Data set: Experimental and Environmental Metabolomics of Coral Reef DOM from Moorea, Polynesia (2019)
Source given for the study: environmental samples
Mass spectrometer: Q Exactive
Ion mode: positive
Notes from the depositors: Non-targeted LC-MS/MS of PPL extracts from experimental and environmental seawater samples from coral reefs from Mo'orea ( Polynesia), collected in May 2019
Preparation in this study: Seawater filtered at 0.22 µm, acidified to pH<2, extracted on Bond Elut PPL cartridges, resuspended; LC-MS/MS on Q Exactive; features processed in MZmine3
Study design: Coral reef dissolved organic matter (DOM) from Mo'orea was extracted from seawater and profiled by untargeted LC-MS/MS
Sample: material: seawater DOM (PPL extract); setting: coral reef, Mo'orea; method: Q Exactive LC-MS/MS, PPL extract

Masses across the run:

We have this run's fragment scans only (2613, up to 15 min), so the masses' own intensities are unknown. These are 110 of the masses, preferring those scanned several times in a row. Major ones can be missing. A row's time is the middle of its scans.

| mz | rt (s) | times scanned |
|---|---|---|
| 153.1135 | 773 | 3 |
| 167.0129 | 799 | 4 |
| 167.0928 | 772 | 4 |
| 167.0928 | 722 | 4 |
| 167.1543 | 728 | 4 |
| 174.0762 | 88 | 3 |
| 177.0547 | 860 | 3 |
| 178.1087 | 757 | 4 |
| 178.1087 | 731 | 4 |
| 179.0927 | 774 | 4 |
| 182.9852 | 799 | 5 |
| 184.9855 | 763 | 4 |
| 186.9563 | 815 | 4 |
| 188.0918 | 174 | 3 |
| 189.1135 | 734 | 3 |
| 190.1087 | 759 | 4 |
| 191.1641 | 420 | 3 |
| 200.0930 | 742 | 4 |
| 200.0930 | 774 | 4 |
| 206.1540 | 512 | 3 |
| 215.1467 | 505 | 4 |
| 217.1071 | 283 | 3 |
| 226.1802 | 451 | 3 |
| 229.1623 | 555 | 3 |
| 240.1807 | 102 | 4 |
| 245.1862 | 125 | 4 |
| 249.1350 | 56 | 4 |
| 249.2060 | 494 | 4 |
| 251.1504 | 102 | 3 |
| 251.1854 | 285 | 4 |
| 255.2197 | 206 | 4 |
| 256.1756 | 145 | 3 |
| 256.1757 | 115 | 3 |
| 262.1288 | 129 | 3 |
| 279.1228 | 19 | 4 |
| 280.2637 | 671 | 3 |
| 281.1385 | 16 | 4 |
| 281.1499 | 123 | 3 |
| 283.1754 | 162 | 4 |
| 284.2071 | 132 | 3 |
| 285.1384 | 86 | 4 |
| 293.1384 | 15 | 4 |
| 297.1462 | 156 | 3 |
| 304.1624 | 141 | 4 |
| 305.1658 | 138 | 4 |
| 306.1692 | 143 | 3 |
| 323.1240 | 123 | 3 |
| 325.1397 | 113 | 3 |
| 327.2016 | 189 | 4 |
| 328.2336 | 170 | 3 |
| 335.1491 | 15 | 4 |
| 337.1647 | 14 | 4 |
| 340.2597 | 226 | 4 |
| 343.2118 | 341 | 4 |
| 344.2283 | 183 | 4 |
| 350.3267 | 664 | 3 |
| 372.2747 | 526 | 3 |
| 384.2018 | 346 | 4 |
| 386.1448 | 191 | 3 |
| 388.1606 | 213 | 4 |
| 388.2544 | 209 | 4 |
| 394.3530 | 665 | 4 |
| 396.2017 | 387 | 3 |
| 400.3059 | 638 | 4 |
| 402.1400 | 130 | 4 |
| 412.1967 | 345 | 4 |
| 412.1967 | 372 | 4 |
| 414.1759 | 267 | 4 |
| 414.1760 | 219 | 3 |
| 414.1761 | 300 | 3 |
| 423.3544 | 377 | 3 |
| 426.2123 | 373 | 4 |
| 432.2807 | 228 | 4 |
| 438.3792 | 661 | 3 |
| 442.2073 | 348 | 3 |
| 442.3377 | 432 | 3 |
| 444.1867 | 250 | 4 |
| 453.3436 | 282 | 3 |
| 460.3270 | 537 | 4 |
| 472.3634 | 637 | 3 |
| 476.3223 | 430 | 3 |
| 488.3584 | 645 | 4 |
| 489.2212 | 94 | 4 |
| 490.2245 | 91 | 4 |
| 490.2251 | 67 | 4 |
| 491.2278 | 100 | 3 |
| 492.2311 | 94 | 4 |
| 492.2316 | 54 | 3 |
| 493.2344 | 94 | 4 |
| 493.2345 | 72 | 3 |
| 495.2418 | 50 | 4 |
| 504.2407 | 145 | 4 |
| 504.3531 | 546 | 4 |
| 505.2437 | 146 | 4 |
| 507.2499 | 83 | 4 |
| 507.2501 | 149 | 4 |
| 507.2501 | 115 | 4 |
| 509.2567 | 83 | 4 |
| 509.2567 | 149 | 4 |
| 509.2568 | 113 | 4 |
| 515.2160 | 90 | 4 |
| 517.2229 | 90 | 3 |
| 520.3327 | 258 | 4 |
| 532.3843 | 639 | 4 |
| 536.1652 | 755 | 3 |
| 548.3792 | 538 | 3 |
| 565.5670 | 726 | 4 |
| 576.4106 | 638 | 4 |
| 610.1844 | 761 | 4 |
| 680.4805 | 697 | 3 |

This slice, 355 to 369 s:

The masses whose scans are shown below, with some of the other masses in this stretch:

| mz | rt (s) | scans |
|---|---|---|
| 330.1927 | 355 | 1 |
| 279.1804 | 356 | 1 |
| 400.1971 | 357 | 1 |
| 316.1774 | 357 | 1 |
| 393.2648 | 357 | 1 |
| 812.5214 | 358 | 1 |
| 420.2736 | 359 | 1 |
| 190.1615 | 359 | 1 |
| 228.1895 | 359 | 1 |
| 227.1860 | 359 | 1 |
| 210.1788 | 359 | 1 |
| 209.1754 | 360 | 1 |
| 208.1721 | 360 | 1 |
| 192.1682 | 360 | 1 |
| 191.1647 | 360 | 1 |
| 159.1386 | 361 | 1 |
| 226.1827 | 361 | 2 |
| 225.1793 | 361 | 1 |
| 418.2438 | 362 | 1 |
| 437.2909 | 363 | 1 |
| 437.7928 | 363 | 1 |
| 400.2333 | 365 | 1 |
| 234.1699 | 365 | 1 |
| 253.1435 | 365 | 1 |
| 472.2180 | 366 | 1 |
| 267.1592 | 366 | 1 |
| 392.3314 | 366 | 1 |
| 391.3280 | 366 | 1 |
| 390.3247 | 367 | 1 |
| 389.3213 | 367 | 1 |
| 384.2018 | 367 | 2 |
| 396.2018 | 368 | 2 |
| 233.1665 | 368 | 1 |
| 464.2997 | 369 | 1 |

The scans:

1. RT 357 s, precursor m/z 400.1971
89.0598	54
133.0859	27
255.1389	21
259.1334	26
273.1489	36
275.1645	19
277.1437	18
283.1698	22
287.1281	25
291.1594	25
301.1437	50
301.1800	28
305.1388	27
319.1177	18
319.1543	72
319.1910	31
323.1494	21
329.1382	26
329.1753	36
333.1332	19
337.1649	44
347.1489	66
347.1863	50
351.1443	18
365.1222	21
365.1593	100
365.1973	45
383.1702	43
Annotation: Ion C19H30NO8+, likely [M+NH4]+ of C19H26O8; structure open.
Assigned peaks:
m/z 89.0598 C4H9O2+
m/z 133.0859 C6H13O3+
m/z 255.1389 C17H19O2+
m/z 259.1334 C16H19O3+
m/z 273.1489 C17H21O3+
m/z 275.1645 C17H23O3+
m/z 277.1437 C16H21O4+
m/z 287.1281 C17H19O4+
m/z 291.1594 C17H23O4+
m/z 301.1437 C18H21O4+
m/z 305.1388 C17H21O5+
m/z 319.1177 C17H19O6+
m/z 319.1543 C18H23O5+
m/z 323.1494 C17H23O6+ (loss of C2H7NO2)
m/z 329.1382 C19H21O5+
m/z 333.1332 C18H21O6+
m/z 337.1649 C18H25O6+ (loss of CH5NO2)
m/z 347.1489 C19H23O6+ (loss of 2 H2O + NH3)
m/z 351.1443 C18H23O7+
m/z 365.1593 C19H25O7+ (loss of H2O + NH3)
m/z 383.1702 C19H27O8+ (loss of NH3)

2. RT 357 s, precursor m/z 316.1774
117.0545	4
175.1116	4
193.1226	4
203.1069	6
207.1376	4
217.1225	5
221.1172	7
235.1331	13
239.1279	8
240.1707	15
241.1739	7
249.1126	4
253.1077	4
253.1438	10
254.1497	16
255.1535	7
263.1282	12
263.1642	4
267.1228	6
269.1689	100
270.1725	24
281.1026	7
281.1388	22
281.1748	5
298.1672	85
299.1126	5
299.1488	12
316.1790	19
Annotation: Likely metal adduct ion.

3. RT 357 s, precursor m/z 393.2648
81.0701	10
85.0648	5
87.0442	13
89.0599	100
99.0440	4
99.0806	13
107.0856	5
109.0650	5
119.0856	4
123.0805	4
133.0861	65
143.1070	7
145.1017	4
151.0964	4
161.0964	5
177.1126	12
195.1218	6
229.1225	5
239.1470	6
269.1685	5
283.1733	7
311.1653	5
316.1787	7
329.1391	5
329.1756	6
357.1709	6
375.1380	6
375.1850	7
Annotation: Best ion formula, uncertain: C23H37O5+.
Assigned peaks:
m/z 81.0701 C6H9+
m/z 85.0648 C5H9O+
m/z 87.0442 C4H7O2+
m/z 99.0440 C5H7O2+
m/z 99.0806 C6H11O+
m/z 107.0856 C8H11+
m/z 109.0650 C7H9O+
m/z 119.0856 C9H11+
m/z 123.0805 C8H11O+
m/z 143.1070 C8H15O2+
m/z 145.1017 C11H13+
m/z 151.0964 C6H15O4+
m/z 161.0964 C11H13O+

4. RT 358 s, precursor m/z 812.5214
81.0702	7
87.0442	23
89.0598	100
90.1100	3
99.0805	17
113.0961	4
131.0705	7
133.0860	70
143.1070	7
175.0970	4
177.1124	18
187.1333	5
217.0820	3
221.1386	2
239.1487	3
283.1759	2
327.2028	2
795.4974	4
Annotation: Ion C36H78NO18+, likely [M+NH4]+ of C36H74O18; structure open. Likely class: Organooxygen compounds.
Assigned peaks:
m/z 81.0702 C6H9+
m/z 87.0442 C4H7O2+
m/z 89.0598 C4H9O2+
m/z 99.0805 C6H11O+
m/z 113.0961 C7H13O+
m/z 131.0705 C6H11O3+
m/z 133.0860 C6H13O3+
m/z 143.1070 C8H15O2+
m/z 175.0970 C8H15O4+
m/z 177.1124 C8H17O4+
m/z 187.1333 C10H19O3+
m/z 795.4974 C36H75O18+ (loss of NH3)

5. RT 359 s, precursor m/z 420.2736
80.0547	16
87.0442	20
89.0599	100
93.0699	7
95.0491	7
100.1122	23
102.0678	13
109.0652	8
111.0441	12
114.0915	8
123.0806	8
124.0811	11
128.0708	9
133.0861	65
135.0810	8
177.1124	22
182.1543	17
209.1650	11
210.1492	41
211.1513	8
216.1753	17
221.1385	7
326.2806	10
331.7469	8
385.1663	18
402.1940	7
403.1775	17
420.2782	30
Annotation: Small ions: 135.0810 C9H11O+, 133.0861 C6H13O3+, 128.0708 C6H10NO2+, 123.0806 C8H11O+, 114.0915 C6H12NO+, 111.0441 C6H7O2+, 109.0652 C7H9O+, 100.1122 C6H14N+, 95.0491 C6H7O+, 93.0699 C7H9+, 89.0599 C4H9O2+, 87.0442 C4H7O2+. Formula candidates: C24H38NO5+ 0.20. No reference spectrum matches.

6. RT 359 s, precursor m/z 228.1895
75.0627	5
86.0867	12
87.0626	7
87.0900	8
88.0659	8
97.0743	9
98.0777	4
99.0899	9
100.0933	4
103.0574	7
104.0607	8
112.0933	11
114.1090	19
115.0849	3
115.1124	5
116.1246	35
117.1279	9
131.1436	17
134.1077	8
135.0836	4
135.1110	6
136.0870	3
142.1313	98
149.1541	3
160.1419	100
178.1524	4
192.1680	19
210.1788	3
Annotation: Mass differences fit 2 H2O to 192.1680. No formula scored well. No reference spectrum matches.

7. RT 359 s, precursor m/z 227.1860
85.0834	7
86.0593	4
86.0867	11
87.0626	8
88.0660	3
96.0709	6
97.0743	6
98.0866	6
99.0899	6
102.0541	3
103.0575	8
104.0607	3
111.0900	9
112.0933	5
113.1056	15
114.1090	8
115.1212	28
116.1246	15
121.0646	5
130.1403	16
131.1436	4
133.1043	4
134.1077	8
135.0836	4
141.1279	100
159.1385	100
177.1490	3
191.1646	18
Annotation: Mass differences fit 2 H2O to 191.1646. No formula scored well. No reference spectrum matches.

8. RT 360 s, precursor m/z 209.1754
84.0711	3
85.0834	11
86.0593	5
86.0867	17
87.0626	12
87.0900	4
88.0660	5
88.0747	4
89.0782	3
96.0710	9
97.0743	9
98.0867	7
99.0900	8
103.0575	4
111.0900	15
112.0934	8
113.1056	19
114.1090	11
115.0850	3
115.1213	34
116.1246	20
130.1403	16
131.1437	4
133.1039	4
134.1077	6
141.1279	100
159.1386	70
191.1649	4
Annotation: No formula scored well. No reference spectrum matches.

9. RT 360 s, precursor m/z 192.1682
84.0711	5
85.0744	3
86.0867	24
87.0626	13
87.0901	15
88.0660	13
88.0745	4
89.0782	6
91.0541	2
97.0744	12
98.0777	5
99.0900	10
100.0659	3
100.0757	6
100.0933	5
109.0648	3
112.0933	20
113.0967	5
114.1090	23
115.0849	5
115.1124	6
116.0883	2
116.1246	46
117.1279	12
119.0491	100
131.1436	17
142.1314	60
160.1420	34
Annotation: Mass differences fit CH4O to 160.1420. No formula scored well. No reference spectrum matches.

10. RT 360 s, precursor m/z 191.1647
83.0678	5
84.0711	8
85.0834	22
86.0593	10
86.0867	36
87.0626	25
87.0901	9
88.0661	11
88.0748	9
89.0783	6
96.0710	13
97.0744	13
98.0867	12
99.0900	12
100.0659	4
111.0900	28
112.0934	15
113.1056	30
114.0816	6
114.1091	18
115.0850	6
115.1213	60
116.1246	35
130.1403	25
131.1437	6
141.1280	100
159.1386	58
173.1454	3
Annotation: Mass differences fit CH4O to 159.1386. No formula scored well. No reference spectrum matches.

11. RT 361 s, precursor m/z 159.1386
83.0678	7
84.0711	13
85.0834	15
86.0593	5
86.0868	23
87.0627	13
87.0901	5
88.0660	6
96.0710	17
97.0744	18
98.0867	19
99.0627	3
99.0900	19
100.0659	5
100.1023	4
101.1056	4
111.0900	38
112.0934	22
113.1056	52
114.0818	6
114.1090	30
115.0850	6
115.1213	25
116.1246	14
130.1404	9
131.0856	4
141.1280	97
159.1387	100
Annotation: Mass differences fit H2O to 141.1280. Small ions: 141.1280 C9H17O+. No formula scored well. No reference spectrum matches.

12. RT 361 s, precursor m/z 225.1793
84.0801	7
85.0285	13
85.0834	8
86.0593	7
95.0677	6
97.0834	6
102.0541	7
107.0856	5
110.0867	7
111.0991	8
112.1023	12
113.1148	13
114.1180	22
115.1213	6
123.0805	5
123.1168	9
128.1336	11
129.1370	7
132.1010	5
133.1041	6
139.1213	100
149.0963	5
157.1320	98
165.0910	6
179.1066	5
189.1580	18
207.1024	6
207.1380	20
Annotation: Mass differences fit 2 H2O to 189.1580. No formula scored well. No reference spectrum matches.

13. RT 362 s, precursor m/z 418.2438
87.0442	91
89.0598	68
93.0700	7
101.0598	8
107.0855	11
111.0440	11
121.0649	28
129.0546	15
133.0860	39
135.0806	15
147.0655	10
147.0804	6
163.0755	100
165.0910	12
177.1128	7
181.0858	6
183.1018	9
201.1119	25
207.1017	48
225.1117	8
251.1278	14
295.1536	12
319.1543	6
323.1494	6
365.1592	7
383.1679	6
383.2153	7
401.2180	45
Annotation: Ion C20H36NO8+, likely [M+NH4]+ of C20H32O8; structure open.
Assigned peaks:
m/z 87.0442 C4H7O2+
m/z 89.0598 C4H9O2+
m/z 93.0700 C7H9+
m/z 101.0598 C5H9O2+
m/z 107.0855 C8H11+
m/z 111.0440 C6H7O2+
m/z 121.0649 C8H9O+
m/z 129.0546 C6H9O3+
m/z 133.0860 C6H13O3+
m/z 135.0806 C9H11O+
m/z 147.0655 C6H11O4+
m/z 147.0804 C10H11O+
m/z 163.0755 C10H11O2+
m/z 165.0910 C10H13O2+
m/z 177.1128 C8H17O4+
m/z 181.0858 C10H13O3+
m/z 183.1018 C10H15O3+
m/z 201.1119 C10H17O4+
m/z 207.1017 C12H15O3+
m/z 225.1117 C12H17O4+
m/z 319.1543 C18H23O5+
m/z 323.1494 C17H23O6+
m/z 401.2180 C20H33O8+ (loss of NH3)

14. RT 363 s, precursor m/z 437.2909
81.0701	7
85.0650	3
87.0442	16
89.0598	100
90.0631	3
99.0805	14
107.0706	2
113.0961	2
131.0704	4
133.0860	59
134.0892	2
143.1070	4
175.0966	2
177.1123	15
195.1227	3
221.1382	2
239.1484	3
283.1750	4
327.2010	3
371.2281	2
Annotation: Small ions: 133.0860 C6H13O3+, 99.0805 C6H11O+, 89.0598 C4H9O2+, 87.0442 C4H7O2+, 81.0701 C6H9+. Formula candidates: C25H41O6+ 0.37. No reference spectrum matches.

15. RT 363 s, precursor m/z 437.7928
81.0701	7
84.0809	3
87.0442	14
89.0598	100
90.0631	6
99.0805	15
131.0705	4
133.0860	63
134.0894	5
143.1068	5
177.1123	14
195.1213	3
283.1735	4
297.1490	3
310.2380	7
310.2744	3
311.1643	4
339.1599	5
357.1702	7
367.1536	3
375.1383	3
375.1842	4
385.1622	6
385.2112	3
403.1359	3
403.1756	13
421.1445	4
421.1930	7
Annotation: Small ions: 133.0860 C6H13O3+, 99.0805 C6H11O+, 89.0598 C4H9O2+, 87.0442 C4H7O2+, 81.0701 C6H9+. No formula scored well. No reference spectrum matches.

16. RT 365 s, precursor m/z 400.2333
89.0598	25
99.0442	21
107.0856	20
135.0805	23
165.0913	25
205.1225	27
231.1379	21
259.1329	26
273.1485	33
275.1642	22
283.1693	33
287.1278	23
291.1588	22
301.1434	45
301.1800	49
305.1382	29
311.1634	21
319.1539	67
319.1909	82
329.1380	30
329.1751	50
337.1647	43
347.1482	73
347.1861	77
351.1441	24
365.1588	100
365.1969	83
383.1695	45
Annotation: Ion C20H34NO7+, likely [M+NH4]+ of C20H30O7; structure open.
Assigned peaks:
m/z 89.0598 C4H9O2+
m/z 99.0442 C5H7O2+
m/z 107.0856 C8H11+
m/z 135.0805 C9H11O+
m/z 165.0913 C10H13O2+
m/z 205.1225 C13H17O2+
m/z 273.1485 C17H21O3+
m/z 275.1642 C17H23O3+
m/z 283.1693 C19H23O2+
m/z 287.1278 C17H19O4+
m/z 291.1588 C17H23O4+
m/z 301.1434 C18H21O4+
m/z 301.1800 C19H25O3+
m/z 305.1382 C17H21O5+
m/z 311.1634 C20H23O3+
m/z 319.1539 C18H23O5+
m/z 319.1909 C19H27O4+
m/z 329.1751 C20H25O4+
m/z 337.1647 C18H25O6+
m/z 347.1861 C20H27O5+ (loss of 2 H2O + NH3)
m/z 365.1969 C20H29O6+ (loss of H2O + NH3)

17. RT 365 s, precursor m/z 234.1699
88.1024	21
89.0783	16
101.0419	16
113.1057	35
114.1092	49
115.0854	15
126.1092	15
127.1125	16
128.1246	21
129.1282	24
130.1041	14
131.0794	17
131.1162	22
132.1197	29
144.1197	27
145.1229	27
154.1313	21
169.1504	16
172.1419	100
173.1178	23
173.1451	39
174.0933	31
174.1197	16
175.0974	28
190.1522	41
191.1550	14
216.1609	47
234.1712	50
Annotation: Best ion formula, uncertain: C11H24NO4+. Some main peaks are unassigned, so the spectrum may be mixed.

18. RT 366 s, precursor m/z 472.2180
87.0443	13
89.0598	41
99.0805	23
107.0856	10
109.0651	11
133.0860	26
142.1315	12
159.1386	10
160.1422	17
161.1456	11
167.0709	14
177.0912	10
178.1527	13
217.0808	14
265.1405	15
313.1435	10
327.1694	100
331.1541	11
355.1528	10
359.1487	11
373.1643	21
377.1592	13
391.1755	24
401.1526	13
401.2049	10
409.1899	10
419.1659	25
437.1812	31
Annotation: Best ion formula, uncertain: C22H34NO10+.
Assigned peaks:
m/z 87.0443 C4H7O2+
m/z 89.0598 C4H9O2+
m/z 99.0805 C6H11O+
m/z 107.0856 C8H11+
m/z 109.0651 C7H9O+
m/z 133.0860 C6H13O3+
m/z 159.1386 C9H19O2+
m/z 167.0709 C9H11O3+
m/z 177.0912 C11H13O2+
m/z 313.1435 C19H21O4+
m/z 331.1541 C19H23O5+
m/z 359.1487 C20H23O6+
m/z 373.1643 C21H25O6+
m/z 377.1592 C20H25O7+
m/z 391.1755 C21H27O7+
m/z 401.2049 C19H31NO8+•
m/z 437.1812 C22H29O9+ (loss of H2O + NH3)

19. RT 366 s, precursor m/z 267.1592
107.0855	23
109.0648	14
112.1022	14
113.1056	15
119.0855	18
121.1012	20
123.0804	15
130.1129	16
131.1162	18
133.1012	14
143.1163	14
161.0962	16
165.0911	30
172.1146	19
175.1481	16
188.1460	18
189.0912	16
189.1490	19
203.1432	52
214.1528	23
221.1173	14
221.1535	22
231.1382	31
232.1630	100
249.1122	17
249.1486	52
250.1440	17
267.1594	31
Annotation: Mass differences fit H2O to 249.1486, 2 H2O to 231.1382, CH2O2 to 221.1535, CH2O2 + H2O to 203.1432. Small ions: 133.1012 C10H13+, 123.0804 C8H11O+, 121.1012 C9H13+, 119.0855 C9H11+, 109.0648 C7H9O+, 107.0855 C8H11+. No formula scored well. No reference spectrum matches.

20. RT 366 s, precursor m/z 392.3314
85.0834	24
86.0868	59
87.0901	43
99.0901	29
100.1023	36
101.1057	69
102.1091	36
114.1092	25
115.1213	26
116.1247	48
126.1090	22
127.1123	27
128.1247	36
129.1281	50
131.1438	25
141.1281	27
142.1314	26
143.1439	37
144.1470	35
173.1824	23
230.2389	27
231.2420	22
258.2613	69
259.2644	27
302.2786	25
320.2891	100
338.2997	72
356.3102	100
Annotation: Mass differences fit 2 H2O to 356.3102, 3 H2O to 338.2997. Small ions: 127.1123 C8H15O+. No formula scored well. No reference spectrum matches.

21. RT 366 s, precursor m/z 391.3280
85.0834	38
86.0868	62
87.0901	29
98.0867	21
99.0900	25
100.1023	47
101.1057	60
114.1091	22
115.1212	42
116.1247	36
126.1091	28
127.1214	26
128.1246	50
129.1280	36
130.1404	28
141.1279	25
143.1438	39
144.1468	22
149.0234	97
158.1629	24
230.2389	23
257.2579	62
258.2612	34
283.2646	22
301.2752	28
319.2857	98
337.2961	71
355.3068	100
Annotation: Mass differences fit 2 H2O to 355.3068, 3 H2O to 337.2961. Small ions: 141.1279 C9H17O+, 129.1280 C8H17O+. No formula scored well. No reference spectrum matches.

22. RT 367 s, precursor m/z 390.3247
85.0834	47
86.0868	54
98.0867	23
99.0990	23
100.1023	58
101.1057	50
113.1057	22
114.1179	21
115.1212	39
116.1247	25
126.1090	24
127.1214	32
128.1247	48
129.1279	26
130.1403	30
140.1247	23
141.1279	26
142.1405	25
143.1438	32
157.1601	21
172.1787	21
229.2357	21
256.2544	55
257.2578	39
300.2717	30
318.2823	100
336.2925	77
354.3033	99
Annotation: Mass differences fit 2 H2O to 354.3033, 3 H2O to 336.2925. Small ions: 141.1279 C9H17O+, 129.1279 C8H17O+. No formula scored well. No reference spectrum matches.

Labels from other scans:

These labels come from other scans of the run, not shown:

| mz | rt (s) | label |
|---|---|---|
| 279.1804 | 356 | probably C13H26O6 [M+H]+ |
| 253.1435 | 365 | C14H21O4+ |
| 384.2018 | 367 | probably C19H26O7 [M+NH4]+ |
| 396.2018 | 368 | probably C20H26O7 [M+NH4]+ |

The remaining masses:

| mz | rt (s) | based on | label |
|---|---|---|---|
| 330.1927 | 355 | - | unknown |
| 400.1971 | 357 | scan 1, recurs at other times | probably C19H26O8 [M+NH4]+ (perhaps background, or a peak's tail) |
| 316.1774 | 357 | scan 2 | probably a metal adduct ion |
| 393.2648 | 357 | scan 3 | tentatively C23H37O5+ |
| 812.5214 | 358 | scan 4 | probably C36H74O18 [M+NH4]+, in a PEG-type series, so probably a contaminant |
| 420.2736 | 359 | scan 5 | unknown |
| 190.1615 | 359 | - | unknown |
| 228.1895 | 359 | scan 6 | unknown |
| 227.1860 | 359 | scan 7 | unknown |
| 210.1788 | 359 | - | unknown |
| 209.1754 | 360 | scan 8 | unknown |
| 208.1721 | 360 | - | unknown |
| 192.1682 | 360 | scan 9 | unknown |
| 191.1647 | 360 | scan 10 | unknown |
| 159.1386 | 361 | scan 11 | unknown |
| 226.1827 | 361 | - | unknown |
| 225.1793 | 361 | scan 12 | unknown |
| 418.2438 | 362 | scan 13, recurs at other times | probably C20H32O8 [M+NH4]+ (perhaps background, or a peak's tail) |
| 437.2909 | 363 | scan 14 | unknown |
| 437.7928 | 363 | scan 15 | unknown |
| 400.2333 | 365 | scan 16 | probably C20H30O7 [M+NH4]+ |
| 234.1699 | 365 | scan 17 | tentatively C11H24NO4+ (the spectrum may be mixed) |
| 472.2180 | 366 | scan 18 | tentatively C22H34NO10+ |
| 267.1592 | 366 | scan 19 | unknown |
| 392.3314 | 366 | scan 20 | unknown |
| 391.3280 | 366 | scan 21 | unknown |
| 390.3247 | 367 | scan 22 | unknown |
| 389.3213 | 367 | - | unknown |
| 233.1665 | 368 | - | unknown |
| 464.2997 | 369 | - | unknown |